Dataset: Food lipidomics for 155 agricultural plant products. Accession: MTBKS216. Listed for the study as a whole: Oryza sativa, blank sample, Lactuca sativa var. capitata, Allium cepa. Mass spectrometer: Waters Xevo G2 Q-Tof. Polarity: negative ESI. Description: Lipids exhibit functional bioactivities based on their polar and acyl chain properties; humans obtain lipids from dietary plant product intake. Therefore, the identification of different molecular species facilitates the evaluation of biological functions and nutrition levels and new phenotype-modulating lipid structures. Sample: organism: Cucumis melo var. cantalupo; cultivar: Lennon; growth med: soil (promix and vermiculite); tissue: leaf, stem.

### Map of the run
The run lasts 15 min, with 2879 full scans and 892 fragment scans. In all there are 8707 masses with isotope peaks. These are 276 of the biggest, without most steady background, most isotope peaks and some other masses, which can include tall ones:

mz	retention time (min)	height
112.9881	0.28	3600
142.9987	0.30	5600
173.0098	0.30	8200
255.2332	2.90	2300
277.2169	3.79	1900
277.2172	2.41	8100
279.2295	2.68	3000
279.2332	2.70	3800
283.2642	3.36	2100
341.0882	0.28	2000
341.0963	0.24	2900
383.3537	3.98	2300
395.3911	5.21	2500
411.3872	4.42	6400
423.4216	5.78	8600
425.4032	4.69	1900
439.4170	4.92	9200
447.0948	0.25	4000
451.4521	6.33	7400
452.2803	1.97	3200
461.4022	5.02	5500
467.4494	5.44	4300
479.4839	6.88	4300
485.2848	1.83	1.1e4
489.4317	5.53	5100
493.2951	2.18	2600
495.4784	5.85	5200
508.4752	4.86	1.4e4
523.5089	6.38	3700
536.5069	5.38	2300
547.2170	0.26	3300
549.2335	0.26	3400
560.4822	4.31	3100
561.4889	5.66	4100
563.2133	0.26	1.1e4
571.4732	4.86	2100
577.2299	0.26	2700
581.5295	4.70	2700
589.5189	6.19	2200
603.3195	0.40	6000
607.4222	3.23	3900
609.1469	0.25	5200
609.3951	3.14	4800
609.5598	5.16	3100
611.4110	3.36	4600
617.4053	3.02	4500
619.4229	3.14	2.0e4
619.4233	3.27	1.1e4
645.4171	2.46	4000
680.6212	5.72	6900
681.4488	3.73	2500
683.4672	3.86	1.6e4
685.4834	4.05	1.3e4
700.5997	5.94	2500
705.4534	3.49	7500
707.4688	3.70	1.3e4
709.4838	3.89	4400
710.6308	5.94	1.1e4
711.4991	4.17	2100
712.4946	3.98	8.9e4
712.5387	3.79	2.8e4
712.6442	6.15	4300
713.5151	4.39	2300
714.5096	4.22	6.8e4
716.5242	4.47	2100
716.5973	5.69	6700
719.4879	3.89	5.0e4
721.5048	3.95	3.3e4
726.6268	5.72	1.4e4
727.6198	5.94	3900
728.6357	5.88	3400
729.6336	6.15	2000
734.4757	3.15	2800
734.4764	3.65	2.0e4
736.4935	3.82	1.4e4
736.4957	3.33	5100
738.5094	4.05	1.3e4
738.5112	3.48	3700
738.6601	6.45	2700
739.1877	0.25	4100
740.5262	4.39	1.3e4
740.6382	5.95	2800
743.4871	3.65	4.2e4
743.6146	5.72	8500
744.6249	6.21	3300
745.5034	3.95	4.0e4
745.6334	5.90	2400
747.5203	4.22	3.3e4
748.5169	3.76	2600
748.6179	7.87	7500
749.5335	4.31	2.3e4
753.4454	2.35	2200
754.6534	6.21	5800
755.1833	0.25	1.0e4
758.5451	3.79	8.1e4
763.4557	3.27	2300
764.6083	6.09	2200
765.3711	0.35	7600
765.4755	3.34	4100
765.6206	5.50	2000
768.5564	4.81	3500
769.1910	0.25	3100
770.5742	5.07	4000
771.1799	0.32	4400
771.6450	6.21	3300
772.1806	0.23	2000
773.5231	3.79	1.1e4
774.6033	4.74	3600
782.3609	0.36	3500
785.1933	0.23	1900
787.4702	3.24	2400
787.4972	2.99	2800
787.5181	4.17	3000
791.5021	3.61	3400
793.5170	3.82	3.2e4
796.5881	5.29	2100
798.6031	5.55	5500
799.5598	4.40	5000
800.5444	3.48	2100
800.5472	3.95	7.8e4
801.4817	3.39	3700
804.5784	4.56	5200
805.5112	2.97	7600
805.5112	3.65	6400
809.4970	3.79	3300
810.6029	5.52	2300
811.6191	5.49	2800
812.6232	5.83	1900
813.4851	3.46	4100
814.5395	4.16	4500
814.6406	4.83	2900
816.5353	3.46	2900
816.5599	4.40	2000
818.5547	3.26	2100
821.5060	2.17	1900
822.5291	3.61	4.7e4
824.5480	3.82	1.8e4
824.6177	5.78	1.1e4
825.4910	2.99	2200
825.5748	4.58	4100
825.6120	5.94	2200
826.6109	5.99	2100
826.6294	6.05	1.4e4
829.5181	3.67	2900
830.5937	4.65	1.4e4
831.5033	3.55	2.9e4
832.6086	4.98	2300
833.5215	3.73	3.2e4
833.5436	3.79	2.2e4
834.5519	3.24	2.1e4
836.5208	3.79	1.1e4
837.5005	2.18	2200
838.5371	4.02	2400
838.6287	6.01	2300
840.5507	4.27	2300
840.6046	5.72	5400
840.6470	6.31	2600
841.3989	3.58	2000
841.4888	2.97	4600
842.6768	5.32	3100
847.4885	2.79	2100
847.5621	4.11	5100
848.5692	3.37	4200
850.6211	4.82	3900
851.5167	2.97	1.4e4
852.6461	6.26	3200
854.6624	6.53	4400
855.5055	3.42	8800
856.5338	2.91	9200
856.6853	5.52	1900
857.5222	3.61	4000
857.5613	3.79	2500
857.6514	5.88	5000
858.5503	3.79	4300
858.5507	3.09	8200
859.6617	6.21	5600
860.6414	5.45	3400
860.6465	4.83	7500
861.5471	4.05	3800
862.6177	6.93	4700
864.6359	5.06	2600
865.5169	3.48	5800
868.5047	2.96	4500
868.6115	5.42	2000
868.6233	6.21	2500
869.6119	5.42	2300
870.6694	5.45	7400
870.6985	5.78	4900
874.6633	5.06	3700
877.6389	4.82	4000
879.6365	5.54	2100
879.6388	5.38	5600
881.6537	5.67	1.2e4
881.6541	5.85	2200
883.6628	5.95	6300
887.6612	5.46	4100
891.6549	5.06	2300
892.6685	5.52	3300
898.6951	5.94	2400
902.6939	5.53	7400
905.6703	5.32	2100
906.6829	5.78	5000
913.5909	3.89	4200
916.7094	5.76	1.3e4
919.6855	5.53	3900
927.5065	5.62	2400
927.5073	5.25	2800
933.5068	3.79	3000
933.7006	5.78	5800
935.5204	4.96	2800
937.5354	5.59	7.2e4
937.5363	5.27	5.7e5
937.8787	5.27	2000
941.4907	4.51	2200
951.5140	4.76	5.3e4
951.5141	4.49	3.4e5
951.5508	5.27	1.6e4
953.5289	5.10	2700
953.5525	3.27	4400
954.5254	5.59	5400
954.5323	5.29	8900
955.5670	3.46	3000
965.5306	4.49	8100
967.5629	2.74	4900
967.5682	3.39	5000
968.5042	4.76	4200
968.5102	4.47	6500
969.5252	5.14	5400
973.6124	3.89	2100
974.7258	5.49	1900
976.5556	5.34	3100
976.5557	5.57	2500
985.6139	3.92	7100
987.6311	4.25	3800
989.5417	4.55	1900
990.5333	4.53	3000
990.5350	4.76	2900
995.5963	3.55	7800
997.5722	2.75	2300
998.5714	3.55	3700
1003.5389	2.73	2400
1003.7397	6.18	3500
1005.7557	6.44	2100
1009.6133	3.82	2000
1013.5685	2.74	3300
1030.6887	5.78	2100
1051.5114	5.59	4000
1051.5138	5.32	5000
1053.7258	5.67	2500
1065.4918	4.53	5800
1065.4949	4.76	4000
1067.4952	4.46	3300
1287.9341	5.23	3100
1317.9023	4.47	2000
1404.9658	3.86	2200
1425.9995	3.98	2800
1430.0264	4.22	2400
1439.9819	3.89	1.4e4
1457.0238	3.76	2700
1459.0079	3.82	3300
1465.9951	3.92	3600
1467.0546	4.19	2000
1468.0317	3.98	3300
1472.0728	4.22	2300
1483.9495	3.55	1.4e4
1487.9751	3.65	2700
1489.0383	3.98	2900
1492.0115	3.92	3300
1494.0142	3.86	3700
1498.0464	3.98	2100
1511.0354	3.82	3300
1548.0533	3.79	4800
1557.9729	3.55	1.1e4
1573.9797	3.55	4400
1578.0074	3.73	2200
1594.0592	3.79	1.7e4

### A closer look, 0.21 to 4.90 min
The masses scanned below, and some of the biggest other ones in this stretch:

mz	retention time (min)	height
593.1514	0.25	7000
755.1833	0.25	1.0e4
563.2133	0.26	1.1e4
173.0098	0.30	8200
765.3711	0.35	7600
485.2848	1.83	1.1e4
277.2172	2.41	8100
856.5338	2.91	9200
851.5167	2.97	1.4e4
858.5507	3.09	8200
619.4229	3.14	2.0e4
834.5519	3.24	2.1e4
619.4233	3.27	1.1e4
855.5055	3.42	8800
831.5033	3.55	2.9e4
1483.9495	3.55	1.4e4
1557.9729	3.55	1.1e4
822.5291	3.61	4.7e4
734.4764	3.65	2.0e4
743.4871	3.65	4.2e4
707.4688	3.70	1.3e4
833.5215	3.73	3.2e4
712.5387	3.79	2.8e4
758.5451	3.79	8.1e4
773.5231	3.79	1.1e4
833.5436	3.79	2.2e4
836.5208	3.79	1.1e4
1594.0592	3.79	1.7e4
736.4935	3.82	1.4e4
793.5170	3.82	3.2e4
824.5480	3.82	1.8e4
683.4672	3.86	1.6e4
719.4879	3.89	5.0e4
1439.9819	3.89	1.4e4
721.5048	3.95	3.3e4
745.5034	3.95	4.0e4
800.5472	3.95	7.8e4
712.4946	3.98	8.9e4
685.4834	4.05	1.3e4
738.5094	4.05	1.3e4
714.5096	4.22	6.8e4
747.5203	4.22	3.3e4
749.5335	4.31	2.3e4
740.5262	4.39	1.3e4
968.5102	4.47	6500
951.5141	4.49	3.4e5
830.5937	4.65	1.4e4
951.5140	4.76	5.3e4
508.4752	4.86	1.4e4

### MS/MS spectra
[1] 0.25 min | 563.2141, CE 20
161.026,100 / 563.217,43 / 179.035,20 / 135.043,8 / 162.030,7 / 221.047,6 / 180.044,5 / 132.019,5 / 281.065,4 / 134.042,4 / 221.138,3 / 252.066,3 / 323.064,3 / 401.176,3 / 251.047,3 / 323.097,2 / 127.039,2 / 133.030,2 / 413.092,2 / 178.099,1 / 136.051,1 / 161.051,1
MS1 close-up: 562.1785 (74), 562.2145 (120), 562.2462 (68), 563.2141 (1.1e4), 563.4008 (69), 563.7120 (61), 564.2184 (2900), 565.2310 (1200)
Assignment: Ion formula C28H35O12-; adduct and structure open. A better scan would help confirm this.

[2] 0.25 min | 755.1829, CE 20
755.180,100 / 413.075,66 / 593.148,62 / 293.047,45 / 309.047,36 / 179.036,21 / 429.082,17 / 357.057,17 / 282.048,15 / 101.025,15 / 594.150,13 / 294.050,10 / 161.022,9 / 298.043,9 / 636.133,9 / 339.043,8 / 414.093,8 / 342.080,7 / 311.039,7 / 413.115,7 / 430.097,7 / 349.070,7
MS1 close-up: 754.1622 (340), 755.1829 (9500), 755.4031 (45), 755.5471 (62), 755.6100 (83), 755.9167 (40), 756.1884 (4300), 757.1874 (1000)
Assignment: [M-H]- of C36H36O18; a weak lead is Isoorientin 2''-[p-coumaroyl-(->6)-glucoside], O=C(C=Cc1ccc(O)cc1)OCC1OC(OC2C(c3c(O)cc4oc(-c5ccc(O)c(O)c5)cc(=O)c4c3O)OC(CO)C(O)C2O)C(O)C(O)C1O or something close to it. Confidence 0.59. Class: Flavonoids.
Annotated peaks:
  101.025 C4H5O3-
  293.047 C17H9O5-
  309.047 C10H13O11-
  311.039 C13H11O9-
  349.070 C20H13O6-
  413.075 C17H17O12-
  414.093 C21H18O9-•
  429.082 C21H17O10-
  430.097 C14H22O15-•
  636.133 C28H28O17-•
  755.180 precursor

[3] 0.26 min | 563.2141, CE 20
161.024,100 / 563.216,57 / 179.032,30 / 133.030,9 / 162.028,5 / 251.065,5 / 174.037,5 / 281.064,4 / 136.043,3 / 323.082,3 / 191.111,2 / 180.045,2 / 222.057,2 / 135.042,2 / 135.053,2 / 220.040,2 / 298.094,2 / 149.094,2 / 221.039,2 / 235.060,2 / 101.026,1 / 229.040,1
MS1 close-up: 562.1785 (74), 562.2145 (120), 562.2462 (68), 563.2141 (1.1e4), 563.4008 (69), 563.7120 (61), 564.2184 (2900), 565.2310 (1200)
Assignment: Ion C28H35O12-, likely [M-H]- of C28H36O12; structure open. A better scan would help confirm this. Confidence 0.89.
Annotated peaks:
  133.030 C8H5O2-
  161.024 C9H5O3-
  563.216 precursor

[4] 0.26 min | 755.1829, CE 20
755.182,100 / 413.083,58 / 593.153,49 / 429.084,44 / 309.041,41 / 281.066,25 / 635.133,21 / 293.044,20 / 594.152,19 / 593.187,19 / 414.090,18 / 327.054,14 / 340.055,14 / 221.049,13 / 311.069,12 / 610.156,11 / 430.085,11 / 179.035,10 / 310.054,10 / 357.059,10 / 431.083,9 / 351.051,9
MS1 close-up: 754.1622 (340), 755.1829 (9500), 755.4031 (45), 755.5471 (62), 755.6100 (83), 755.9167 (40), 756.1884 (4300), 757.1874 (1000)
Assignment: Ion C36H35O18-, likely [M-H]- of C36H36O18; structure open. Confidence 0.81. Class: Flavonoids.
Annotated peaks:
  179.035 C9H7O4-
  281.066 C13H13O7-
  293.044 C17H9O5-
  309.041 C17H9O6-
  310.054 C10H14O11-•
  311.069 C21H11O3-
  327.054 C10H15O12-
  351.051 C19H11O7-
  357.059 C18H13O8-
  429.084 C21H17O10-
  431.083 C17H19O13-
  593.153 C27H29O15-
  594.152 C34H26O10-•
  610.156 C27H30O16-•
  755.182 precursor
Chance of each structure for C36H36O18 [M-H]-:
  O=C(C=Cc1ccc(O)c(O)c1)OCC1OC(OC2C(c3c(O)cc4oc(-c5ccc(O)cc5)cc(=O)c4c3O)OC(CO)C(O)C2O)C(O)C(O)C1O (0.08)
  Isoorientin 2''-[p-coumaroyl-(->6)-glucoside], O=C(C=Cc1ccc(O)cc1)OCC1OC(OC2C(c3c(O)cc4oc(-c5ccc(O)c(O)c5)cc(=O)c4c3O)OC(CO)C(O)C2O)C(O)C(O)C1O (0.04)
  something else (0.88)

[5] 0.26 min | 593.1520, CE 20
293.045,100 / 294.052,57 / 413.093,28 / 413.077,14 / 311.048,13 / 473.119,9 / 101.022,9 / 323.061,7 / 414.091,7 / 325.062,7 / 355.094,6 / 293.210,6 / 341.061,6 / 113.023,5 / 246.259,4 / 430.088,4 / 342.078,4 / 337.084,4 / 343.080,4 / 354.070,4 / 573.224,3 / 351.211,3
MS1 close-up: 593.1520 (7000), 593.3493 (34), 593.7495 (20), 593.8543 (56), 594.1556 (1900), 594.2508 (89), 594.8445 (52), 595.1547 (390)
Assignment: Elutes with scan 2, which has this ion among its fragments, so it may be a piece formed before the scan. Going by this scan only: Likely Vitexin 2''-O-glucoside, O=c1cc(-c2ccc(O)cc2)oc2c(C3OC(CO)C(O)C(O)C3OC3OC(CO)C(O)C(O)C3O)c(O)cc(O)c12 or a close isomer (C27H30O15, [M-H]-). Confidence 0.84.
Annotated peaks:
  293.045 C17H9O5-
  294.052 C17H10O5-•
  323.061 C11H15O11-
  413.093 C14H21O14-
Chance of each structure for C27H30O15 [M-H]-:
  Vitexin 2''-O-glucoside, O=c1cc(-c2ccc(O)cc2)oc2c(C3OC(CO)C(O)C(O)C3OC3OC(CO)C(O)C(O)C3O)c(O)cc(O)c12 (0.40)
  Meloside A, O=c1cc(-c2ccc(O)cc2)oc2cc(O)c(C3OC(CO)C(O)C(O)C3OC3OC(CO)C(O)C(O)C3O)c(O)c12 (0.31)
  something else (0.29)

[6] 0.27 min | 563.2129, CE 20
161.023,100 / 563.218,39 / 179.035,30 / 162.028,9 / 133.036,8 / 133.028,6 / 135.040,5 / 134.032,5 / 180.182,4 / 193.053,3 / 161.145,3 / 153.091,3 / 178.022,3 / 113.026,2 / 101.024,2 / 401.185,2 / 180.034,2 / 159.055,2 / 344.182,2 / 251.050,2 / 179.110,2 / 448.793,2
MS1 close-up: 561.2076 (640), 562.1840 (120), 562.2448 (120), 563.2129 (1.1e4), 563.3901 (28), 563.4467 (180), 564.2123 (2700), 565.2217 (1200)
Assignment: Ion C28H35O12-, likely [M-H]- of C28H36O12; structure open. A better scan would help confirm this. Confidence 0.89.
Annotated peaks:
  133.028 C8H5O2-
  161.023 C9H5O3-
  179.035 C9H7O4-
  563.218 precursor

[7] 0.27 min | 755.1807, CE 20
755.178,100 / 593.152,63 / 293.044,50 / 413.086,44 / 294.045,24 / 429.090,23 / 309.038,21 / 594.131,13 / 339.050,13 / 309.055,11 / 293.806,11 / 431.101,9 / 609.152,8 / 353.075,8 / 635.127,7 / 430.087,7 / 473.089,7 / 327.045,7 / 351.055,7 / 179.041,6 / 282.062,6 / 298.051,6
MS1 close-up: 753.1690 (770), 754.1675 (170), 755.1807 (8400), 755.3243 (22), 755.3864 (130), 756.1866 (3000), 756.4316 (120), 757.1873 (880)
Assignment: Best ion formula, uncertain: C36H35O18-. Confidence 0.56.
Annotated peaks:
  293.044 C17H9O5-
  339.050 C18H11O7-
  351.055 C12H15O12-
  353.075 C12H17O12-
  413.086 C21H17O9-
  429.090 C14H21O15-
  430.087 C21H18O10-•
  473.089 C26H17O9-
  593.152 C27H29O15-
  635.127 C28H27O17-
  755.178 precursor

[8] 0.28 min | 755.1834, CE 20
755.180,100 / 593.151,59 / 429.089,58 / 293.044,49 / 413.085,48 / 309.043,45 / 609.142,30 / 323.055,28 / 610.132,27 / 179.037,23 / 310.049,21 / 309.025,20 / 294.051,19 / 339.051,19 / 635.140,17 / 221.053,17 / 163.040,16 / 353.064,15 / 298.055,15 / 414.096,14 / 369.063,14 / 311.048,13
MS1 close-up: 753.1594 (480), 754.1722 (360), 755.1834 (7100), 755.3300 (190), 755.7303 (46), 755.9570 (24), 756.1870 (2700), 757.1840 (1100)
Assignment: Likely Isoorientin 2''-[p-coumaroyl-(->6)-glucoside], O=C(C=Cc1ccc(O)cc1)OCC1OC(OC2C(c3c(O)cc4oc(-c5ccc(O)c(O)c5)cc(=O)c4c3O)OC(CO)C(O)C2O)C(O)C(O)C1O or a close isomer (C36H36O18, [M-H]-). Confidence 0.76. Class: Flavonoids.
Annotated peaks:
  163.040 C9H7O3-
  293.044 C17H9O5-
  294.051 C17H10O5-•
  309.025 C13H9O9-
  323.055 C18H11O6-
  339.051 C18H11O7-
  353.064 C19H13O7-
  369.063 C19H13O8-
  413.085 C21H17O9-
  414.096 C21H18O9-•
  429.089 C14H21O15-
  593.151 C27H29O15-
  610.132 C30H26O14-•
  635.140 C32H27O14-
  755.180 precursor

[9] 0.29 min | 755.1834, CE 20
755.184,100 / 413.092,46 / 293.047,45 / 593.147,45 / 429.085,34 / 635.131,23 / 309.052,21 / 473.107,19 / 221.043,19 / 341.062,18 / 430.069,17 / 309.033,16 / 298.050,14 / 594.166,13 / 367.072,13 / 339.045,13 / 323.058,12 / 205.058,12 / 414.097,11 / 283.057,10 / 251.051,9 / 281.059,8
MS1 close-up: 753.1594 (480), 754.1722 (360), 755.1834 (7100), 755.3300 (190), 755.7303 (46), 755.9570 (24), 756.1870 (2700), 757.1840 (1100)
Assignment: Ion C36H35O18-, likely [M-H]- of C36H36O18; structure open. Confidence 0.97. Class: Flavonoids.
Annotated peaks:
  293.047 C17H9O5-
  298.050 C16H10O6-•
  323.058 C18H11O6-
  367.072 C9H19O15-
  413.092 C14H21O14-
  429.085 C21H17O10-
  430.069 C24H14O8-•
  473.107 C23H21O11-
  755.184 precursor
Chance of each structure for C36H36O18 [M-H]-:
  O=C(C=Cc1ccc(O)c(O)c1)OCC1OC(OC2C(c3c(O)cc4oc(-c5ccc(O)cc5)cc(=O)c4c3O)OC(CO)C(O)C2O)C(O)C(O)C1O (0.24)
  O=C(C=Cc1ccc(O)c(O)c1)OCC1OC(OC2C(c3c(O)cc(O)c4c(=O)cc(-c5ccc(O)cc5)oc34)OC(CO)C(O)C2O)C(O)C(O)C1O (in silico) (0.10)
  Isoorientin 2''-[p-coumaroyl-(->6)-glucoside], O=C(C=Cc1ccc(O)cc1)OCC1OC(OC2C(c3c(O)cc4oc(-c5ccc(O)c(O)c5)cc(=O)c4c3O)OC(CO)C(O)C2O)C(O)C(O)C1O (0.05)
  something else (0.61)

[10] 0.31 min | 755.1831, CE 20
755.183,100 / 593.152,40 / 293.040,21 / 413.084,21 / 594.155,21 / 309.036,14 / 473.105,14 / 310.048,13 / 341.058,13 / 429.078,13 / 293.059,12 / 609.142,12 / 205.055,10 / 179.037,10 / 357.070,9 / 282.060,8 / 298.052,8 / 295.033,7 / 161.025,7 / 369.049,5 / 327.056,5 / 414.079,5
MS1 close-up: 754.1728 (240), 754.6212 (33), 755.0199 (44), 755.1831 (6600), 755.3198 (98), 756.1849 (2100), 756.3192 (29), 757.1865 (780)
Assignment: Ion C36H35O18-, likely [M-H]- of C36H36O18; structure open. Confidence 0.80. Class: Flavonoids.
Annotated peaks:
  161.025 C9H5O3-
  310.048 C17H10O6-•
  327.056 C10H15O12-
  414.079 C17H18O12-•
  593.152 C27H29O15-
  755.183 precursor

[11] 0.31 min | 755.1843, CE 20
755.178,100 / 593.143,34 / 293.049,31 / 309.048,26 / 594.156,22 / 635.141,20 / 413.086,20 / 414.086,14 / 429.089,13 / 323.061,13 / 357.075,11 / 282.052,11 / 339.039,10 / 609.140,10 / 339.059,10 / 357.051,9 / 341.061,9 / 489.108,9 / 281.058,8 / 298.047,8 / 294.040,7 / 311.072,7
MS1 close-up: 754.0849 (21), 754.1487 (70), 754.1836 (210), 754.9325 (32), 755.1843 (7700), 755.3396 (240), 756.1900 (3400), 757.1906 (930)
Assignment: Ion C36H35O18-, likely [M-H]- of C36H36O18; structure open. Confidence 0.92. Class: Flavonoids.
Annotated peaks:
  282.052 C16H10O5-•
  294.040 C13H10O8-•
  298.047 C16H10O6-•
  309.048 C10H13O11-
  311.072 C21H11O3-
  323.061 C11H15O11-
  339.059 C11H15O12-
  357.075 C22H13O5-
  413.086 C21H17O9-
  429.089 C14H21O15-
  489.108 C16H25O17-
  593.143 C34H25O10-
  609.140 C34H25O11-
  635.141 C32H27O14-
  755.178 precursor
Chance of each structure for C36H36O18 [M-H]-:
  O=C(C=Cc1ccc(O)c(O)c1)OCC1OC(OC2C(c3c(O)cc4oc(-c5ccc(O)cc5)cc(=O)c4c3O)OC(CO)C(O)C2O)C(O)C(O)C1O (0.15)
  O=C(C=Cc1ccc(O)c(O)c1)OCC1OC(OC2C(c3c(O)cc(O)c4c(=O)cc(-c5ccc(O)cc5)oc34)OC(CO)C(O)C2O)C(O)C(O)C1O (in silico) (0.12)
  Isoorientin 2''-[p-coumaroyl-(->6)-glucoside], O=C(C=Cc1ccc(O)cc1)OCC1OC(OC2C(c3c(O)cc4oc(-c5ccc(O)c(O)c5)cc(=O)c4c3O)OC(CO)C(O)C2O)C(O)C(O)C1O (0.04)
  something else (0.69)

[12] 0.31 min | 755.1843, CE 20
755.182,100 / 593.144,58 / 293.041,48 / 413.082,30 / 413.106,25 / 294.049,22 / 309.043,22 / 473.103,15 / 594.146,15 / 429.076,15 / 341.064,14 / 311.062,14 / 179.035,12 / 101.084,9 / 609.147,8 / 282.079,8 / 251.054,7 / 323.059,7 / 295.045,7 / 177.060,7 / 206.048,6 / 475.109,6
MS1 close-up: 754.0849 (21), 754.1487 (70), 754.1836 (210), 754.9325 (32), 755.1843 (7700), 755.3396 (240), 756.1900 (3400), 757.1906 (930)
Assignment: Best ion formula, uncertain: C36H35O18-. Confidence 0.83. Class: Flavonoids.
Annotated peaks:
  179.035 C9H7O4-
  311.062 C10H15O11-
  341.064 C18H13O7-
  413.106 C25H17O6-
  475.109 C19H23O14-
  593.144 C34H25O10-
  609.147 C27H29O16-
  755.182 precursor
Chance of each structure for C36H36O18 [M-H]-:
  O=C(C=Cc1ccc(O)c(O)c1)OCC1OC(OC2C(c3c(O)cc4oc(-c5ccc(O)cc5)cc(=O)c4c3O)OC(CO)C(O)C2O)C(O)C(O)C1O (0.10)
  Isovitexin 7-O-(6'''-caffeoyl)-glucopyranoside, O=C(C=Cc1ccc(O)c(O)c1)OCC1OC(Oc2cc3oc(-c4ccc(O)cc4)cc(=O)c3c(O)c2C2OC(CO)C(O)C(O)C2O)C(O)C(O)C1O (0.05)
  something else (0.85)

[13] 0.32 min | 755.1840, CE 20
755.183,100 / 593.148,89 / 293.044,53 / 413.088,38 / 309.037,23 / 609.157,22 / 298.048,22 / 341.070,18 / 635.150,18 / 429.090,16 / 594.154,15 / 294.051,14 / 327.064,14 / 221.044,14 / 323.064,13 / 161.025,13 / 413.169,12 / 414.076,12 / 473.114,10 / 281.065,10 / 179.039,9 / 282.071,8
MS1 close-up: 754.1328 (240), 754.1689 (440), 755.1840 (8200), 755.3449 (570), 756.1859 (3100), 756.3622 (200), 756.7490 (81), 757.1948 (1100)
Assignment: [M-H]- of C36H36O18; a weak lead is O=C(C=Cc1ccc(O)c(O)c1)OCC1OC(OC2C(c3c(O)cc4oc(-c5ccc(O)cc5)cc(=O)c4c3O)OC(CO)C(O)C2O)C(O)C(O)C1O or something close to it. Confidence 0.52. Class: Flavonoids.
Annotated peaks:
  161.025 C9H5O3-
  221.044 C11H9O5-
  281.065 C13H13O7-
  293.044 C17H9O5-
  298.048 C16H10O6-•
  323.064 C11H15O11-
  327.064 C21H11O4-
  341.070 C11H17O12-
  413.088 C21H17O9-
  414.076 C24H14O7-•
  429.090 C14H21O15-
  473.114 C16H25O16-
  609.157 C31H29O13-
  755.183 precursor
Chance of each structure for C36H36O18 [M-H]-:
  O=C(C=Cc1ccc(O)c(O)c1)OCC1OC(OC2C(c3c(O)cc4oc(-c5ccc(O)cc5)cc(=O)c4c3O)OC(CO)C(O)C2O)C(O)C(O)C1O (0.19)
  O=C(C=Cc1ccc(O)c(O)c1)OCC1OC(OC2C(c3c(O)cc(O)c4c(=O)cc(-c5ccc(O)cc5)oc34)OC(CO)C(O)C2O)C(O)C(O)C1O (in silico) (0.07)
  something else (0.74)

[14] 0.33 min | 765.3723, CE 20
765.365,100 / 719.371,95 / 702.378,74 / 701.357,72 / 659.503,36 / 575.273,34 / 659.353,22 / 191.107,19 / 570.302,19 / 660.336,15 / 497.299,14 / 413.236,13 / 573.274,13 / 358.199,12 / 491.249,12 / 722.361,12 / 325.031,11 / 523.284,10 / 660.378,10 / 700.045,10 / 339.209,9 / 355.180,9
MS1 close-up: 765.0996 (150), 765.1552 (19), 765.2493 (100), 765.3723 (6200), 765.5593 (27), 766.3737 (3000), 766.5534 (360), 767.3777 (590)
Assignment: Best ion formula, uncertain: C39H57O15-.

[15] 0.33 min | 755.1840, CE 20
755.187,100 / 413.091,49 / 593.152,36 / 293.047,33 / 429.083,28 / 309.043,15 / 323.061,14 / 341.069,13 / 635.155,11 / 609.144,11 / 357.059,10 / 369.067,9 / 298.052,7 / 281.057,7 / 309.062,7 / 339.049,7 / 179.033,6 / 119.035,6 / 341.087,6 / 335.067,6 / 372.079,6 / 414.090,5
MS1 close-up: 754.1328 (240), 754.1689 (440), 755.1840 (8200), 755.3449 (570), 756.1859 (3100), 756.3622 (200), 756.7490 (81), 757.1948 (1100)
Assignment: [M-H]- of C36H36O18; a weak lead is O=C(C=Cc1ccc(O)c(O)c1)OCC1OC(OC2C(c3c(O)cc4oc(-c5ccc(O)cc5)cc(=O)c4c3O)OC(CO)C(O)C2O)C(O)C(O)C1O or something close to it. Confidence 0.51.
Annotated peaks:
  119.035 C4H7O4-
  293.047 C17H9O5-
  309.062 C14H13O8-
  323.061 C11H15O11-
  339.049 C18H11O7-
  341.069 C18H13O7-
  341.087 C15H17O9-
  357.059 C18H13O8-
  369.067 C12H17O13-
  413.091 C14H21O14-
  429.083 C21H17O10-
  593.152 C27H29O15-
  755.187 precursor
Chance of each structure for C36H36O18 [M-H]-:
  O=C(C=Cc1ccc(O)c(O)c1)OCC1OC(OC2C(c3c(O)cc4oc(-c5ccc(O)cc5)cc(=O)c4c3O)OC(CO)C(O)C2O)C(O)C(O)C1O (0.11)
  O=C(C=Cc1ccc(O)c(O)c1)OCC1OC(OC2C(c3c(O)cc(O)c4c(=O)cc(-c5ccc(O)cc5)oc34)OC(CO)C(O)C2O)C(O)C(O)C1O (in silico) (0.08)
  something else (0.81)

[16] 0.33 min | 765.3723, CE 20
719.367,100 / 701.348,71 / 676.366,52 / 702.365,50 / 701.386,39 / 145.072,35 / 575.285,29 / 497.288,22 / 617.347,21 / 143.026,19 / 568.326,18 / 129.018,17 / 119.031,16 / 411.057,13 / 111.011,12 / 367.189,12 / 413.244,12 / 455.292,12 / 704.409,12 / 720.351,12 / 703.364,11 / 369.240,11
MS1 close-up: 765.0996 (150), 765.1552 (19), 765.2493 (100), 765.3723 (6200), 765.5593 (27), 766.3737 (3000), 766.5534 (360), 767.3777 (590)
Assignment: Best ion formula, uncertain: C39H57O15-.

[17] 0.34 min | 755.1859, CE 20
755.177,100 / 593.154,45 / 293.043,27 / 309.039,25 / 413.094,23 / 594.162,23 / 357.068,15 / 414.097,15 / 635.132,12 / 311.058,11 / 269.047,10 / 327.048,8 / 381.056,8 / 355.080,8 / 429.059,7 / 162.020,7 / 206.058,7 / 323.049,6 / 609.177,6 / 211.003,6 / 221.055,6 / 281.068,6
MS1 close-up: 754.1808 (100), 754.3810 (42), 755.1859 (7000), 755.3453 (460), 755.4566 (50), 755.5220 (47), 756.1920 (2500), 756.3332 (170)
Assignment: Best ion formula, uncertain: C36H35O18-. Confidence 0.86.
Annotated peaks:
  206.058 C11H10O4-•
  281.068 C13H13O7-
  309.039 C17H9O6-
  327.048 C17H11O7-
  355.080 C19H15O7-
  357.068 C11H17O13-
  414.097 C21H18O9-•
  429.059 C24H13O8-
  593.154 C27H29O15-
  594.162 C27H30O15-•
  609.177 C35H29O10-
  755.177 precursor

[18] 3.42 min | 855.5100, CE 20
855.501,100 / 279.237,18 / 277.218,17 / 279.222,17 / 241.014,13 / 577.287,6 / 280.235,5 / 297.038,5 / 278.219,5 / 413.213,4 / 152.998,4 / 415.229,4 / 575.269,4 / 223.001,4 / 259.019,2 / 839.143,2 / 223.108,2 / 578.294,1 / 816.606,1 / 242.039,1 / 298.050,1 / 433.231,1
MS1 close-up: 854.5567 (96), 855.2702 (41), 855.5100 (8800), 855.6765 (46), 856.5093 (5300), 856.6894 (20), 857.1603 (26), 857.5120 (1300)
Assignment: Ion formula C45H76O13P-; adduct and structure open.

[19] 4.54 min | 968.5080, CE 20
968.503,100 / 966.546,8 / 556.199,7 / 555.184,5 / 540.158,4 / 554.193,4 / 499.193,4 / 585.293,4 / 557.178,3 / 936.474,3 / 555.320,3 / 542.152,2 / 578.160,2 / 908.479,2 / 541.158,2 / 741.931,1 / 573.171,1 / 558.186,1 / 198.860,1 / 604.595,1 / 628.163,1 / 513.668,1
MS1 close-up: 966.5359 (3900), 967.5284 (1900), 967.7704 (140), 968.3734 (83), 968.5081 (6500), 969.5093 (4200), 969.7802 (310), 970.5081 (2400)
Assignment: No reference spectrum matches. No confident formula. Mass differences fit CH4O to 936.474, C2H4O2 to 908.479.

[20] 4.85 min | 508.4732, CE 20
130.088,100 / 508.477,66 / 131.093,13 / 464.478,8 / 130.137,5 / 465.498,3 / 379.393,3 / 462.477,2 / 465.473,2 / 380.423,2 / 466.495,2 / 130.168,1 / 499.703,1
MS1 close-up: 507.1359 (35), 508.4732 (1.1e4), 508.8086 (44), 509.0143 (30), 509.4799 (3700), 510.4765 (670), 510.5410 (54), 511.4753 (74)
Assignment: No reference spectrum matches. Formula candidates: C32H62NO3- 0.70. The first would be C32H63NO3 as [M-H]-. By mass alone: 130.088 C6H12NO2-.

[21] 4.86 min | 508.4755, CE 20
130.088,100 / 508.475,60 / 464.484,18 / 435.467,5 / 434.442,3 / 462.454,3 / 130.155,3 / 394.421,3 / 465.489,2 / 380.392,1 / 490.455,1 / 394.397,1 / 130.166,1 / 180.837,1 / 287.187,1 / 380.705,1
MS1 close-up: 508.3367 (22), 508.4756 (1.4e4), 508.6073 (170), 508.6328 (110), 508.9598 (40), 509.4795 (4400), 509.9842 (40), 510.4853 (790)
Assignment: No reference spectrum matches. Formula candidates: C32H62NO3- 0.91. The first would be C32H63NO3 as [M-H]-. Assuming C32H62NO3-: fragment formulas: 464.484 C31H62NO-, 130.088 C6H12NO2-. Mass differences fit CO2 to 464.484.

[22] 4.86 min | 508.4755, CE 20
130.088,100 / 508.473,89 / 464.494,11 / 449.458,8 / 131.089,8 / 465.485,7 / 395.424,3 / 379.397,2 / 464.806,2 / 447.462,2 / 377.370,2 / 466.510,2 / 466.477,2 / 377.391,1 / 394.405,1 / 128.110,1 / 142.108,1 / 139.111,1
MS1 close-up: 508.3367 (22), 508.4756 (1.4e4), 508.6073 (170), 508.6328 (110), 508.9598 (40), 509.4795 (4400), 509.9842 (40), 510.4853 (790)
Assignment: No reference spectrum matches. Formula candidates: C32H62NO3- 0.74. The first would be C32H63NO3 as [M-H]-. By mass alone: 130.088 C6H12NO2-.

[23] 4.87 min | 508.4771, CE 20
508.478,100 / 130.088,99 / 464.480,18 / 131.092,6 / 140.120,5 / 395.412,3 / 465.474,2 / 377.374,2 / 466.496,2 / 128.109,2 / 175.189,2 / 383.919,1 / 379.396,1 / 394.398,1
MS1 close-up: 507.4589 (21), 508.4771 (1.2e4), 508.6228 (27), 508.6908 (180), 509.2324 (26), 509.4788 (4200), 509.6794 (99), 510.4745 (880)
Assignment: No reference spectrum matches. Formula candidates: C32H62NO3- 0.71. The first would be C32H63NO3 as [M-H]-. Assuming C32H62NO3-: assigned ions: 464.480 C31H62NO-, 130.088 C6H12NO2-.

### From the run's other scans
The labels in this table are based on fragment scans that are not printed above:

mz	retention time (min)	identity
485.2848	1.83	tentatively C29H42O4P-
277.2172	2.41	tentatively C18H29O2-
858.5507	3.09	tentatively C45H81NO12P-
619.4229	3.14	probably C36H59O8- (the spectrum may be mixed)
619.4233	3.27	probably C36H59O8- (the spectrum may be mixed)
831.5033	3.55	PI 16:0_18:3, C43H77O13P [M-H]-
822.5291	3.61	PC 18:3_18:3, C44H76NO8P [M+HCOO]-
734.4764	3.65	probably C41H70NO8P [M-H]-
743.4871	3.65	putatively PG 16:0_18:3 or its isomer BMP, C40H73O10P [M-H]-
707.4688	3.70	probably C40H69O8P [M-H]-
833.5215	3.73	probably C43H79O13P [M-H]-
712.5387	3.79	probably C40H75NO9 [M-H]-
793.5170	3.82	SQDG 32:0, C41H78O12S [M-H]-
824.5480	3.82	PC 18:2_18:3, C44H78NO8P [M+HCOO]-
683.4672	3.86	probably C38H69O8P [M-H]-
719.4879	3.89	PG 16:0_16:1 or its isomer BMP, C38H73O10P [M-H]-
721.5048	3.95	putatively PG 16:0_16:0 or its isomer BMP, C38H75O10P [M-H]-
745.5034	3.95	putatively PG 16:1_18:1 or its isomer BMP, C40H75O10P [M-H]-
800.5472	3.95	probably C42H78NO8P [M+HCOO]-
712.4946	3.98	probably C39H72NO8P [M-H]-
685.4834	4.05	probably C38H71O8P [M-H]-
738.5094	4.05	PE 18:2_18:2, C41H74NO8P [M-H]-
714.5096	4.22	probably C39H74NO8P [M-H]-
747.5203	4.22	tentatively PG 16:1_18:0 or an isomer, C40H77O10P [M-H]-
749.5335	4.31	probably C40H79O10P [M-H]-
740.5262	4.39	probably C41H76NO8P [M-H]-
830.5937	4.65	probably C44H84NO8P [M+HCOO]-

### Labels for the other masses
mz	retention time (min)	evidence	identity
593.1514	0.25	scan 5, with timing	likely Vitexin 2''-O-glucoside or an isomer, C27H30O15 [M-H]-, though it may just be an in-source fragment of the molecule that gives 755.1833 (C36H36O18)
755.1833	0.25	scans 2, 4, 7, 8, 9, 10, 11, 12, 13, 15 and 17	likely Isoorientin 2''-[p-coumaroyl-(->6)-glucoside] or an isomer, C36H36O18 [M-H]-
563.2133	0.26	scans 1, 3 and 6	probably C28H36O12 [M-H]-
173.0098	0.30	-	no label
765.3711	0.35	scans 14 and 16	tentatively C39H57O15-
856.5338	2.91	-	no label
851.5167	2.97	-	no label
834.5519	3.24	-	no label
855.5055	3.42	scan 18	probably C45H76O13P-
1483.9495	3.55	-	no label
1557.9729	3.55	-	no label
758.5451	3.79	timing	probably [M+HCOO]- of the molecule that gives 712.5387 (C40H75NO9)
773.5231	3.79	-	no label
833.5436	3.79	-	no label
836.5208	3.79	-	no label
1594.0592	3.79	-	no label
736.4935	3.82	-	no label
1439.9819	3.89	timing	probably [2M-H]- of the molecule that gives 719.4879 (PG 16:0_16:1 or its isomer BMP)
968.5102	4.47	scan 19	no label
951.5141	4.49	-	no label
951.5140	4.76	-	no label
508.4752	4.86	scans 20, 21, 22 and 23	no label

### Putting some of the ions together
- At 3.79 min, 2 masses probably come from one molecule, C40H75NO9: 712.5387 [M-H]- and 758.5451 [M+HCOO]-.
- At 3.89 min, 2 masses probably come from one molecule, PG 16:0_16:1 or its isomer BMP (C38H73O10P): 719.4879 [M-H]- and 1439.9819 [2M-H]-.